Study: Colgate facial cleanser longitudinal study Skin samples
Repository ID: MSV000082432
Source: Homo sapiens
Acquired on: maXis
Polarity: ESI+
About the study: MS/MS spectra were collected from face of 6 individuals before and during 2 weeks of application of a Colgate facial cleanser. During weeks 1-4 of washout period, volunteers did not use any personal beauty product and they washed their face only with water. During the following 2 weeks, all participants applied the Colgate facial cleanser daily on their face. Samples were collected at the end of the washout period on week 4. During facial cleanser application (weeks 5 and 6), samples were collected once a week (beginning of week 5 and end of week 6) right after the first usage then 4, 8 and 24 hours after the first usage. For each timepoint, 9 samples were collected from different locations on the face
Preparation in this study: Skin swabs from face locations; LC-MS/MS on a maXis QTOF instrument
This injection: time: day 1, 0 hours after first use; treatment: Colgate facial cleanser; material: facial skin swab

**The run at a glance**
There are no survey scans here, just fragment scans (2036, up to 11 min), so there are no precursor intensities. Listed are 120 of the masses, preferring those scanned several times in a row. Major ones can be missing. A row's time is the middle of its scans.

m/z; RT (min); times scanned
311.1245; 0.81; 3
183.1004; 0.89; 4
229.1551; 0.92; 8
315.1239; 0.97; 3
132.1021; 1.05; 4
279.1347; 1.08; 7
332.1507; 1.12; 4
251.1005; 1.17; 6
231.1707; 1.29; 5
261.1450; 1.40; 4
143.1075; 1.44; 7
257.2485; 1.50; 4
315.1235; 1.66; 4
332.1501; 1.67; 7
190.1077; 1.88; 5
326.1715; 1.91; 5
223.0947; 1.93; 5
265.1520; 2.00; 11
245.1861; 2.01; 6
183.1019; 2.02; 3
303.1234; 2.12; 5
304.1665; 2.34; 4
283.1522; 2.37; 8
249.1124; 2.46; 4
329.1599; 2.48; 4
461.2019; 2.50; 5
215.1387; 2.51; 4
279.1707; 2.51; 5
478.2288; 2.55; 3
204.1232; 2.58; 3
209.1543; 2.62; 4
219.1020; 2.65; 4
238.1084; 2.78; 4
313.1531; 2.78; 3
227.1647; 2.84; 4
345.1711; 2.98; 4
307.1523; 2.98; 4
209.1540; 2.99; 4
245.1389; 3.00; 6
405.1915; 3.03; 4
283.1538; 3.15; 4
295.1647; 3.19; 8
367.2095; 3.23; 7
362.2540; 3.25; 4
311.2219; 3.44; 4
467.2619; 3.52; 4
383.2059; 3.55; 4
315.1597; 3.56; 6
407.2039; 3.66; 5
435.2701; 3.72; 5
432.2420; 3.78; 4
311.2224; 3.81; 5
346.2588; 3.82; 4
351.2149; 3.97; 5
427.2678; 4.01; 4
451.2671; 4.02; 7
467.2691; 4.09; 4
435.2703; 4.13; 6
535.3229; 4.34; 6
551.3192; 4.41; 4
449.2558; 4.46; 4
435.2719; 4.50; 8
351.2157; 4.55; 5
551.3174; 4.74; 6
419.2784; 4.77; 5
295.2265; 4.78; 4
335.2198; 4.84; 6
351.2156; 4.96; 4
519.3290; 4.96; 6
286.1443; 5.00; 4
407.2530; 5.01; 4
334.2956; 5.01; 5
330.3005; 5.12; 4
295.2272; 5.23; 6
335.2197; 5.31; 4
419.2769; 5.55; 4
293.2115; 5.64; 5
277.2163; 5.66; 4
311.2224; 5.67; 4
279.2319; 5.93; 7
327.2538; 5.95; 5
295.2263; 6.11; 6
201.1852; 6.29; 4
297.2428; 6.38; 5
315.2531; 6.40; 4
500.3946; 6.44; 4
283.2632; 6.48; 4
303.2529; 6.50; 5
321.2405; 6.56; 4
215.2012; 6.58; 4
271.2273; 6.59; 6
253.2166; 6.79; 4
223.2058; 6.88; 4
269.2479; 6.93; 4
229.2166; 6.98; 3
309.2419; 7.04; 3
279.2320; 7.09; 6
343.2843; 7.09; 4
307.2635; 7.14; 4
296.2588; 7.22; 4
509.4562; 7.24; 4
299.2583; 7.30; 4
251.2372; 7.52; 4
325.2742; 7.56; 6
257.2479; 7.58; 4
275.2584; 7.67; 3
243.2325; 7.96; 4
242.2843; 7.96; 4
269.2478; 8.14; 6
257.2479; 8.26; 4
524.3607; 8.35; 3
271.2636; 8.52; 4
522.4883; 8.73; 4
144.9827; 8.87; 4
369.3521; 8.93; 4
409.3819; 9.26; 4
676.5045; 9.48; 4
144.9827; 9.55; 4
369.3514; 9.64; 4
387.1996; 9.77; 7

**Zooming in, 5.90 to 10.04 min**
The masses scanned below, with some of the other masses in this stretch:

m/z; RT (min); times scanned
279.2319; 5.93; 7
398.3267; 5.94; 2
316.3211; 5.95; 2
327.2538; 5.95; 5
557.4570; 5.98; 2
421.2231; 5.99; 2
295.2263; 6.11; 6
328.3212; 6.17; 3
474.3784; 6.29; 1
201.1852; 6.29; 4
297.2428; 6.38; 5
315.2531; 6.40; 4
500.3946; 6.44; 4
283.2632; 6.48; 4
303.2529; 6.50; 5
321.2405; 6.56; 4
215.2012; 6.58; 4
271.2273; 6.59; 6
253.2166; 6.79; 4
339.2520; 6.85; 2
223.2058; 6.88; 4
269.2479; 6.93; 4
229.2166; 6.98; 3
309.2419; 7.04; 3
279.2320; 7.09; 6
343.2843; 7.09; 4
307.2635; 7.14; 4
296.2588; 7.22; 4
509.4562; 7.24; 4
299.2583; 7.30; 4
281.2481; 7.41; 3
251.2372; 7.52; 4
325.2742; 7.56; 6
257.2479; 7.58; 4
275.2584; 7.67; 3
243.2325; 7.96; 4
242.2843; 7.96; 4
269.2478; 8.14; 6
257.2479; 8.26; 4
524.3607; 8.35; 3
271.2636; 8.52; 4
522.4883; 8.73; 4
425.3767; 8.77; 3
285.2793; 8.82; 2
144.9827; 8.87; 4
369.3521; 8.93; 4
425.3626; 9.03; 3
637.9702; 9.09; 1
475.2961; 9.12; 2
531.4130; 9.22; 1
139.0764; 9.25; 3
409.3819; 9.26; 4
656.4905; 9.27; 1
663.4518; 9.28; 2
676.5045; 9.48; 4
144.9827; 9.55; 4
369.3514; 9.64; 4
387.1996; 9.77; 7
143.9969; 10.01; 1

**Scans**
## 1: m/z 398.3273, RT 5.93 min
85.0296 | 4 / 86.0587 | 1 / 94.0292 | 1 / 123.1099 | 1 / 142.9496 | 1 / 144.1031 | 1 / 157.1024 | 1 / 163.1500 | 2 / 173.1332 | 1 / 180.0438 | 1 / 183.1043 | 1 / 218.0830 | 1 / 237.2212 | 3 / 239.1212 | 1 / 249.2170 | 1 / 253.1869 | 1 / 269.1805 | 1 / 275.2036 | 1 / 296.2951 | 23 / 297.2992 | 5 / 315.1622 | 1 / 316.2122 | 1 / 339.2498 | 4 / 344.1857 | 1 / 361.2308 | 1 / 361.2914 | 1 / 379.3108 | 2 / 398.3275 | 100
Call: Best ion formula, uncertain: C23H44NO4+. A better scan would help confirm this.
Assigned peaks:
  85.0296 = C4H5O2+
  94.0292 = C5H4NO+
  144.1031 = C7H14NO2+
  157.1024 = C12H13+
  163.1500 = C12H19+
  173.1332 = C13H17+
  237.2212 = C16H29O+
  296.2951 = C19H38NO+
  398.3275 = precursor

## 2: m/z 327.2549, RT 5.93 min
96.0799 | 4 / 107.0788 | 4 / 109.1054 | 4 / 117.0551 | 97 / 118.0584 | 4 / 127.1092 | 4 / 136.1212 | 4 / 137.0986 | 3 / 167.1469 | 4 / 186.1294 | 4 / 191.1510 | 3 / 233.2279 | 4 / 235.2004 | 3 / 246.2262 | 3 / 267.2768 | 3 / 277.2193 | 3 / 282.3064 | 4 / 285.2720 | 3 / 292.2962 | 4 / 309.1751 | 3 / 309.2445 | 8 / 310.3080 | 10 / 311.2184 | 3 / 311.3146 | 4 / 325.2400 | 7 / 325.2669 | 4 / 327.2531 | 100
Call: Best ion formula, uncertain: C19H35O4+. A better scan would help confirm this.
Assigned peaks:
  117.0551 = C5H9O3+
  233.2279 = C17H29+
  309.2445 = C19H33O3+
  327.2531 = precursor

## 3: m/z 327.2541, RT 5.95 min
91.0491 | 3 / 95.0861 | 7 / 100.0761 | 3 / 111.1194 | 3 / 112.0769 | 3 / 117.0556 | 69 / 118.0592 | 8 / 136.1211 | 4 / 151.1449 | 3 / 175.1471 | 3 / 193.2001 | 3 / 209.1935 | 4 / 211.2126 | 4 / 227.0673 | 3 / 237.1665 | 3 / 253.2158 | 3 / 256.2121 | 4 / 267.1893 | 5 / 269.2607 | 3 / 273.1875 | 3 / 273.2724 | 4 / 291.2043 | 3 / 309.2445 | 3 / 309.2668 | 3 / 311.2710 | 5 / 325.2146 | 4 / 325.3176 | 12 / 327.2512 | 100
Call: Ranked ion formulas (unconfirmed): C19H35O4+ 0.26. Small ions: 117.0556 C5H9O3+, 95.0861 C7H11+.

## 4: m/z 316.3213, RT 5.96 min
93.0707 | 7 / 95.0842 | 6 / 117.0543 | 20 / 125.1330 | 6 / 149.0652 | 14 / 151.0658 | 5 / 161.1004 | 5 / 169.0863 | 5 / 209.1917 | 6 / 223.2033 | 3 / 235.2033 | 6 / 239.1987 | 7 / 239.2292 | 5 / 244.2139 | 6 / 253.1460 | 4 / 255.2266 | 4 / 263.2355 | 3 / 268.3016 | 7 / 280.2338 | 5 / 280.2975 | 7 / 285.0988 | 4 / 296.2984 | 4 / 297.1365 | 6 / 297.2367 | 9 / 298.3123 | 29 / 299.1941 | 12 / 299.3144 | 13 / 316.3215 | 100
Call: Best ion formula, uncertain: C19H42NO2+.

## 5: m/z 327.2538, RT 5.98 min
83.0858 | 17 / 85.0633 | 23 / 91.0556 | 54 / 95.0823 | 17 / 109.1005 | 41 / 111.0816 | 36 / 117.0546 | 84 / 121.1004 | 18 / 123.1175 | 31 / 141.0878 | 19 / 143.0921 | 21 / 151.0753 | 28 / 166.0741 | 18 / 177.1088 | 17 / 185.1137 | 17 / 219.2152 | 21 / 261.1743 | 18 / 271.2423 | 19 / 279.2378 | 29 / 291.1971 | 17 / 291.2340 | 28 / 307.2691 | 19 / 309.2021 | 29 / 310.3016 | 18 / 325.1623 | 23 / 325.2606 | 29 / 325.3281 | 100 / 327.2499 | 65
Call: Mass differences fit 2 H2O to 291.2340. Small ions: 123.1175 C9H15+, 117.0546 C5H9O3+, 91.0556 C7H7+, 83.0858 C6H11+. Commonly read as 91.0556 (benzyl or tropylium), though other structures fit.

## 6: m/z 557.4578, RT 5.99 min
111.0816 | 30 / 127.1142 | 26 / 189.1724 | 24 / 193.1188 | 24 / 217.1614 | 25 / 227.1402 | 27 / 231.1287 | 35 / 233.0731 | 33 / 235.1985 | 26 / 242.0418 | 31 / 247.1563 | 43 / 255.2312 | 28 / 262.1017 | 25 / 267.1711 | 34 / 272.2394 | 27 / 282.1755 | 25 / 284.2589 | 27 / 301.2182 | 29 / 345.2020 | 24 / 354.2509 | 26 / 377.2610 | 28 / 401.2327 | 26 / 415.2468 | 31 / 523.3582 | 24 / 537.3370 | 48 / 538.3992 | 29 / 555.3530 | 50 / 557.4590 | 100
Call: Composition C36H61O4+; not identified further. A better scan would help confirm this. Some main peaks are unassigned, so the spectrum may be mixed.

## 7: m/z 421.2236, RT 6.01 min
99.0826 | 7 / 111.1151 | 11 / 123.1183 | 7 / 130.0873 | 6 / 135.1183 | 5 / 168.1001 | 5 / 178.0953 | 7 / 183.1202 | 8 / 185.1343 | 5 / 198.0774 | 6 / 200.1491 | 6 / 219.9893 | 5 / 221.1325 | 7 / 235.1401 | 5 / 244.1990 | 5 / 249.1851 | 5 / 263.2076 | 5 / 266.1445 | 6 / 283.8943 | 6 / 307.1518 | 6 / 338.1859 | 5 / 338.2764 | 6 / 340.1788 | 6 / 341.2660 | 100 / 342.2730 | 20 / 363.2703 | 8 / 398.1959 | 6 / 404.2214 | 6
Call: Tentatively 2-[2-(2-dodecoxyethoxy)ethoxy]ethyl hydrogen sulfate, CCCCCCCCCCCCOCCOCCOCCOS(=O)(=O)O or a related isomer (C18H38O7S, [M+Na]+). A better scan would help confirm this.
Assigned peaks:
  123.1183 = C9H15+
  135.1183 = C10H15+
  183.1202 = C11H19S+
  185.1343 = C14H17+
  341.2660 = C18H38NaO4+

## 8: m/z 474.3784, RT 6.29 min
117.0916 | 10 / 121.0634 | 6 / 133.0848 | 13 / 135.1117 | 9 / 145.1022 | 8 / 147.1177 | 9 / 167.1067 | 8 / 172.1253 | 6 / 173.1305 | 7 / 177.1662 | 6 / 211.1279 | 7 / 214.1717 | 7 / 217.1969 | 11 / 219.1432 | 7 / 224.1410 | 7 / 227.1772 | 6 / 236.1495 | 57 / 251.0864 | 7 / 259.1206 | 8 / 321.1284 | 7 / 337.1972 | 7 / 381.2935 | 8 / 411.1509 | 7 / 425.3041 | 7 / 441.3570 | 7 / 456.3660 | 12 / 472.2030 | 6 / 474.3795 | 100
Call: Level 3: LDGTS 16:0 | C26H51NO6 | [M+H]+. The spectrum gives chain length, not branching or attachment site.
Assigned peaks:
  117.0916 = C6H13O2+
  145.1022 = C11H13+
  147.1177 = C11H15+
  167.1067 = C10H15O2+
  217.1969 = C16H25+
  236.1495 = C10H22NO5+
  259.1206 = C12H19O6+
  474.3795 = precursor

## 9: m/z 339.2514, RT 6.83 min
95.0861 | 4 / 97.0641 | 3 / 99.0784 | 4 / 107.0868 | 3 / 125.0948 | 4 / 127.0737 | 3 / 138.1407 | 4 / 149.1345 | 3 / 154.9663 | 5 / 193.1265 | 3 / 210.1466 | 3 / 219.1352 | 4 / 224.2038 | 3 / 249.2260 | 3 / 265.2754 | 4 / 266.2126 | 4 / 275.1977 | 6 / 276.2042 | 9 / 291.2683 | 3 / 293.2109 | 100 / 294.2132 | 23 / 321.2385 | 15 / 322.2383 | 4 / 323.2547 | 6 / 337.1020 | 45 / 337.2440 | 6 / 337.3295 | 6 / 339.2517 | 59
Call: Composition C20H35O4+; not identified further.
Assigned peaks:
  95.0861 = C7H11+
  293.2109 = C18H29O3+
  339.2517 = precursor

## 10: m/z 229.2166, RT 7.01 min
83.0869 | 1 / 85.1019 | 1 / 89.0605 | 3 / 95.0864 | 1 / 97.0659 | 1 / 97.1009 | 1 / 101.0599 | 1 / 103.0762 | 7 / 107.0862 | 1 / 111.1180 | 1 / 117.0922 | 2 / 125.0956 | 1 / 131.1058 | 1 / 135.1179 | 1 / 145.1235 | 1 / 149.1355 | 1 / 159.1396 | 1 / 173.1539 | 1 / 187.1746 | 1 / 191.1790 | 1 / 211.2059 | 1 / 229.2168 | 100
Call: C14H28O2, [M+H]+: FA 14:0 or an isomer (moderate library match).
Assigned peaks:
  83.0869 = C6H11+
  85.1019 = C6H13+
  95.0864 = C7H11+
  97.0659 = C6H9O+
  97.1009 = C7H13+
  101.0599 = C5H9O2+
  103.0762 = C5H11O2+
  107.0862 = C8H11+
  111.1180 = C8H15+
  117.0922 = C6H13O2+
  125.0956 = C8H13O+
  229.2168 = precursor

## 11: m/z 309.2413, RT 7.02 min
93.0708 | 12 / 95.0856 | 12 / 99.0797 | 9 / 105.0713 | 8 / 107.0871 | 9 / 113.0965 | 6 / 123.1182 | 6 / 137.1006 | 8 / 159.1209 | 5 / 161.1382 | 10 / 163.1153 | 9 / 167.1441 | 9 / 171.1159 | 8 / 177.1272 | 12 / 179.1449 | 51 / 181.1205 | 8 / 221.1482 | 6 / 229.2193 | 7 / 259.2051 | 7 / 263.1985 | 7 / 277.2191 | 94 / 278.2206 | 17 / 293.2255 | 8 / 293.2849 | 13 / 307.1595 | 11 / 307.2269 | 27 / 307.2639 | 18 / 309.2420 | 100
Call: Composition C19H33O3+; not identified further.
Assigned peaks:
  93.0708 = C7H9+
  95.0856 = C7H11+
  99.0797 = C6H11O+
  105.0713 = C8H9+
  107.0871 = C8H11+
  113.0965 = C7H13O+
  123.1182 = C9H15+
  167.1441 = C11H19O+
  177.1272 = C12H17O+
  179.1449 = C12H19O+
  259.2051 = C18H27O+
  277.2191 = C18H29O2+
  309.2420 = precursor

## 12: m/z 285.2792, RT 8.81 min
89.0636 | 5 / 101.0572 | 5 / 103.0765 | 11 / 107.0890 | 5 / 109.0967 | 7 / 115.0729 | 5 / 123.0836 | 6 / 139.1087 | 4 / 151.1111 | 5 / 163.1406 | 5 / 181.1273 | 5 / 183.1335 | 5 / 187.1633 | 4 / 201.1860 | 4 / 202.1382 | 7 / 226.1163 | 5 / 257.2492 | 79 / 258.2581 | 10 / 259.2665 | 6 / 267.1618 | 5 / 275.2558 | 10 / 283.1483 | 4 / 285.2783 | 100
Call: [M+H]+ of C18H36O2: ethyl hexadecanoate, CCCCCCCCCCCCCCCC(=O)OCC, or an isomer much like it.
Possible structures for C18H36O2 [M+H]+ (probability):
  0.43 ethyl hexadecanoate, CCCCCCCCCCCCCCCC(=O)OCC
  0.57 something else
Assigned peaks:
  103.0765 = C5H11O2+
  201.1860 = C12H25O2+
  257.2492 = C16H33O2+
  285.2783 = precursor

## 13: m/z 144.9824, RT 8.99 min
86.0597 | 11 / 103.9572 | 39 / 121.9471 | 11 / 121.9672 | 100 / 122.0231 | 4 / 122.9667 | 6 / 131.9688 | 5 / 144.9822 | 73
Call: Likely inorganic or metal-containing ion.

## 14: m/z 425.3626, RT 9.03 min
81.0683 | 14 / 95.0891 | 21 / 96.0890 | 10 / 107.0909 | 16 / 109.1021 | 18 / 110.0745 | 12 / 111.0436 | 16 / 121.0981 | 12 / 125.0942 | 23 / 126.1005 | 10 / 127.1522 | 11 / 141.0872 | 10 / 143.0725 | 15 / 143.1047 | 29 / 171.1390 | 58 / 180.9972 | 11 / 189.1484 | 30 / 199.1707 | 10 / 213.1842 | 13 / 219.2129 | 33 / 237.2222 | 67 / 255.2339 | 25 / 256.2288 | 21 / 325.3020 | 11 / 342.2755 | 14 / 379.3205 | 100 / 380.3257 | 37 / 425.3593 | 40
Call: Best ion formula, uncertain: C26H49O4+.
Possible structures for C26H48O4 [M+H]+ (probability):
  0.07 7-[(Z)-hexadec-9-enoyl]oxydecanoic acid, CCCCCCC=CCCCCCCCC(=O)OC(CCC)CCCCCC(=O)O
  0.06 9-butanoyloxydocos-13-enoic acid, CCCCCCCCC=CCCCC(CCCCCCCC(=O)O)OC(=O)CCC
  0.05 CCCCCCCCC=CCCCCCCCC(=O)OCCCCCCCC(=O)O (in silico)
  0.04 5-[(Z)-heptadec-9-enoyl]oxynonanoic acid, CCCCCCCC=CCCCCCCCC(=O)OC(CCCC)CCCC(=O)O
  0.03 7-[(Z)-pentadec-9-enoyl]oxyundecanoic acid, CCCCCC=CCCCCCCCC(=O)OC(CCCC)CCCCCC(=O)O
  0.75 something else
Assigned peaks:
  109.1021 = C8H13+
  111.0436 = C6H7O2+
  171.1390 = C10H19O2+
  189.1484 = C10H21O3+
  199.1707 = C12H23O2+
  213.1842 = C13H25O2+
  219.2129 = C16H27+
  237.2222 = C16H29O+
  255.2339 = C16H31O2+
  379.3205 = C24H43O3+

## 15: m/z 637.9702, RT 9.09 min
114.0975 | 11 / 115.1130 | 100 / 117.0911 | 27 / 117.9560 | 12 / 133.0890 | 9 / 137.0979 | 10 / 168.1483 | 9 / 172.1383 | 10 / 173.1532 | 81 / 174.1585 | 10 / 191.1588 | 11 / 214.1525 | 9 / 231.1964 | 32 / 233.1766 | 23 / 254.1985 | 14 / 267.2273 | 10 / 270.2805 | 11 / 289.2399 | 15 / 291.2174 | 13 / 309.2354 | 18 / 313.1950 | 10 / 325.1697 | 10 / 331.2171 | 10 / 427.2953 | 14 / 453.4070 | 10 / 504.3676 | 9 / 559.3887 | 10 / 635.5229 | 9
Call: Small ions: 137.0979 C9H13O+, 115.1130 C7H15O+.

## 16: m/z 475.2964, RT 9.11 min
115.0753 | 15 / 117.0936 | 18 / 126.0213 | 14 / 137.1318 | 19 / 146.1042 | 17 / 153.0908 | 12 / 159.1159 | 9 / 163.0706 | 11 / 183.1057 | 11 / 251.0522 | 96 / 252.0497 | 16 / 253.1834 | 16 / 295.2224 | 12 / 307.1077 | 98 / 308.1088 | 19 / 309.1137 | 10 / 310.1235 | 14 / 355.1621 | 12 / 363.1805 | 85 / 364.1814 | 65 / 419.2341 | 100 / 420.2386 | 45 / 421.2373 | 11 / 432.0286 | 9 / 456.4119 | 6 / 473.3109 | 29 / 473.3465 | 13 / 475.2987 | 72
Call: Composition C28H44O4P+; not identified further. A better scan would help confirm this.

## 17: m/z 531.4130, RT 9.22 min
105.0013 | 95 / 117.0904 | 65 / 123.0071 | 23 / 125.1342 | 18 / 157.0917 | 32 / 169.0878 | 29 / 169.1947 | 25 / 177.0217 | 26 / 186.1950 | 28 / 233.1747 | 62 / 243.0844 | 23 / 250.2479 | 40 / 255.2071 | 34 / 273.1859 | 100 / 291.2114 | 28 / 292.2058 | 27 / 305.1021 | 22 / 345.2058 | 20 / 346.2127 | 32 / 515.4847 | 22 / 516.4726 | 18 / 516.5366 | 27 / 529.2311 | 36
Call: Small ions: 169.1947 C12H25+, 125.1342 C9H17+.

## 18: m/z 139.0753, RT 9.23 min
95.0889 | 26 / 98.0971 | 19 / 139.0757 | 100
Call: Best ion formula, uncertain: C8H11O2+. A better scan would help confirm this.

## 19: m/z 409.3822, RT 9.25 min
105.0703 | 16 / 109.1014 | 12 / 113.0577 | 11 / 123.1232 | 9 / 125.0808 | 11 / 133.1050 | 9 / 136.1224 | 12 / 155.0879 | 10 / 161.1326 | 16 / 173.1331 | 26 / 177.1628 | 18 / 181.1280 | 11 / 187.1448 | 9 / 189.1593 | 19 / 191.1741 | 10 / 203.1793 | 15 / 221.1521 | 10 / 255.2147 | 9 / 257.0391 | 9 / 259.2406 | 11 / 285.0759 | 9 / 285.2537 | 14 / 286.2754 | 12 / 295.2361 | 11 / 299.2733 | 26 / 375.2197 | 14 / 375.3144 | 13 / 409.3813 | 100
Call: Best ion formula, uncertain: C30H49+.

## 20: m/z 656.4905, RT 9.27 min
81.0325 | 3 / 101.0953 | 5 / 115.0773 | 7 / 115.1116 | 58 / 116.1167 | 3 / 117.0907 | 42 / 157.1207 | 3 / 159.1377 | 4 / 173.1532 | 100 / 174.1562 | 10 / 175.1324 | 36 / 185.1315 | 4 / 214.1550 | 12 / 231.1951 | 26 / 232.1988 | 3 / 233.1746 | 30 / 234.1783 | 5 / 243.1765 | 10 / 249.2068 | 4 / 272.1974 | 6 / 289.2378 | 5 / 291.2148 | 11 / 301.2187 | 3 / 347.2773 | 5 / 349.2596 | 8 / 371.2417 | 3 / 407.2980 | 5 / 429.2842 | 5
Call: Likely formula C33H66O11 ([M+NH4]+, ion C33H70NO11+).
Assigned peaks:
  101.0953 = C6H13O+
  115.1116 = C7H15O+
  117.0907 = C6H13O2+
  159.1377 = C9H19O2+
  173.1532 = C10H21O2+
  175.1324 = C9H19O3+
  231.1951 = C13H27O3+
  233.1746 = C12H25O4+
  243.1765 = C17H23O+
  289.2378 = C16H33O4+
  347.2773 = C26H35+
  349.2596 = C18H37O6+

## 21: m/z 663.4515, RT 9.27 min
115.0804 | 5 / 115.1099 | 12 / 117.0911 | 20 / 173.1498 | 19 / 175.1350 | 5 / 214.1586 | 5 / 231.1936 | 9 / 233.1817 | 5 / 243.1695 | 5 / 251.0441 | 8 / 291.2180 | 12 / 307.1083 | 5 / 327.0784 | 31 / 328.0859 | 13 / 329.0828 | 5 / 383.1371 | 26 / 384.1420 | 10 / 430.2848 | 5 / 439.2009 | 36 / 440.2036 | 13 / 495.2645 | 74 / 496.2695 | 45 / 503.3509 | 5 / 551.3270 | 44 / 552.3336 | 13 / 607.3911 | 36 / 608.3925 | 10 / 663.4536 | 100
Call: Likely Tris(2,4-di-tert-butylphenyl)phosphate, CC(C)(C)c1ccc(OP(=O)(Oc2ccc(C(C)(C)C)cc2C(C)(C)C)Oc2ccc(C(C)(C)C)cc2C(C)(C)C)c(C(C)(C)C)c1 (C42H63O4P, [M+H]+).

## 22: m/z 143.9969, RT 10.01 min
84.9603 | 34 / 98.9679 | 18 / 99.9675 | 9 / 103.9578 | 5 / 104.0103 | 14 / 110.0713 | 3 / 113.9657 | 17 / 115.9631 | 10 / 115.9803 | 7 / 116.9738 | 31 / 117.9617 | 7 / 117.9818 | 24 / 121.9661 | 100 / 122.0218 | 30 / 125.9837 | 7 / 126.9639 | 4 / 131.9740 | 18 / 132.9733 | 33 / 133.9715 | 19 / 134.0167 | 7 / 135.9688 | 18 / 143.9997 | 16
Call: Likely inorganic or metal-containing ion.

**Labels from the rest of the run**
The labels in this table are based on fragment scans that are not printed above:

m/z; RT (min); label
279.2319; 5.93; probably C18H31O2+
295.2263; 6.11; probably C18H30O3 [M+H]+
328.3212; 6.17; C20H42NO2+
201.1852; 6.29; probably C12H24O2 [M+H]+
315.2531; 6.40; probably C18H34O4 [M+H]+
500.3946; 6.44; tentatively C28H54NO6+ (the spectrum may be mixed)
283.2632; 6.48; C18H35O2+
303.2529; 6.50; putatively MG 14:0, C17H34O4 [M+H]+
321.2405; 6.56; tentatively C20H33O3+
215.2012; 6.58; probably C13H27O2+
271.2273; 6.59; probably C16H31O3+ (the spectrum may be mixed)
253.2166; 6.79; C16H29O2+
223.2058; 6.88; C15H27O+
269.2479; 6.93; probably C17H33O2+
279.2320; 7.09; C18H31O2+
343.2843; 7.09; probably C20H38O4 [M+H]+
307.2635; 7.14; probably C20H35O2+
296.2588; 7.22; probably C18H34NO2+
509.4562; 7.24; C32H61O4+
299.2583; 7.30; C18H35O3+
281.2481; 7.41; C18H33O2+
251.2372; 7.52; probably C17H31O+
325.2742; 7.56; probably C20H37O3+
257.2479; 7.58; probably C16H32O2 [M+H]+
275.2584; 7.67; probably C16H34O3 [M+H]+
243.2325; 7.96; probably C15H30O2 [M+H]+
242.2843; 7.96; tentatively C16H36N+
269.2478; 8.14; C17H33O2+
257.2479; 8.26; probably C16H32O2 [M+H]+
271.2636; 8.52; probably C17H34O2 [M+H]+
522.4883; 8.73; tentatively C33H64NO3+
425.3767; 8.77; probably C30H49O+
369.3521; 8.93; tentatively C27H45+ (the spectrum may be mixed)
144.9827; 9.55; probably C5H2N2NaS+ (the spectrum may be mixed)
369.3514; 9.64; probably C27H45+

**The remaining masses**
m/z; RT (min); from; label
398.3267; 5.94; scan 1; tentatively C23H44NO4+
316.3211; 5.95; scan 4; tentatively C19H42NO2+
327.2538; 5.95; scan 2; tentatively C19H35O4+
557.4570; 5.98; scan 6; probably C36H61O4+ (the spectrum may be mixed)
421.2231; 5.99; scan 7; tentatively 2-[2-(2-dodecoxyethoxy)ethoxy]ethyl hydrogen sulfate or an isomer, C18H38O7S [M+Na]+, usually a lab contaminant
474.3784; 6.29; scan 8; LDGTS 16:0, C26H51NO6 [M+H]+
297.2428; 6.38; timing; probably [M+H-H2O]+ of the molecule that gives 315.2531 (C18H34O4)
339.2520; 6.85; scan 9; C20H35O4+
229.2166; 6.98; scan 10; tentatively FA 14:0 or an isomer, C14H28O2 [M+H]+
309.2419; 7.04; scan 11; C19H33O3+
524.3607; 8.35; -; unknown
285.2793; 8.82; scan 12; ethyl hexadecanoate or an isomer, C18H36O2 [M+H]+
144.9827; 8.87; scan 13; probably an inorganic or metal-containing ion
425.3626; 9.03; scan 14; tentatively C26H49O4+
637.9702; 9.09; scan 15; unknown
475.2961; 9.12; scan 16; probably C28H44O4P+
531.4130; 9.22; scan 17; unknown
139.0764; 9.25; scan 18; tentatively C8H11O2+
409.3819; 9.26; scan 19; tentatively C30H49+
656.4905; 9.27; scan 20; probably C33H66O11 [M+NH4]+
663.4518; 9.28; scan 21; likely Tris(2,4-di-tert-butylphenyl)phosphate, C42H63O4P [M+H]+, usually a lab contaminant
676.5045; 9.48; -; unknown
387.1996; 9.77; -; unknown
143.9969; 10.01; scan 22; probably an inorganic or metal-containing ion

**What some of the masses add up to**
- At 6.40 min, 2 masses probably come from one molecule, C18H34O4: 315.2531 [M+H]+ and 297.2428 [M+H-H2O]+.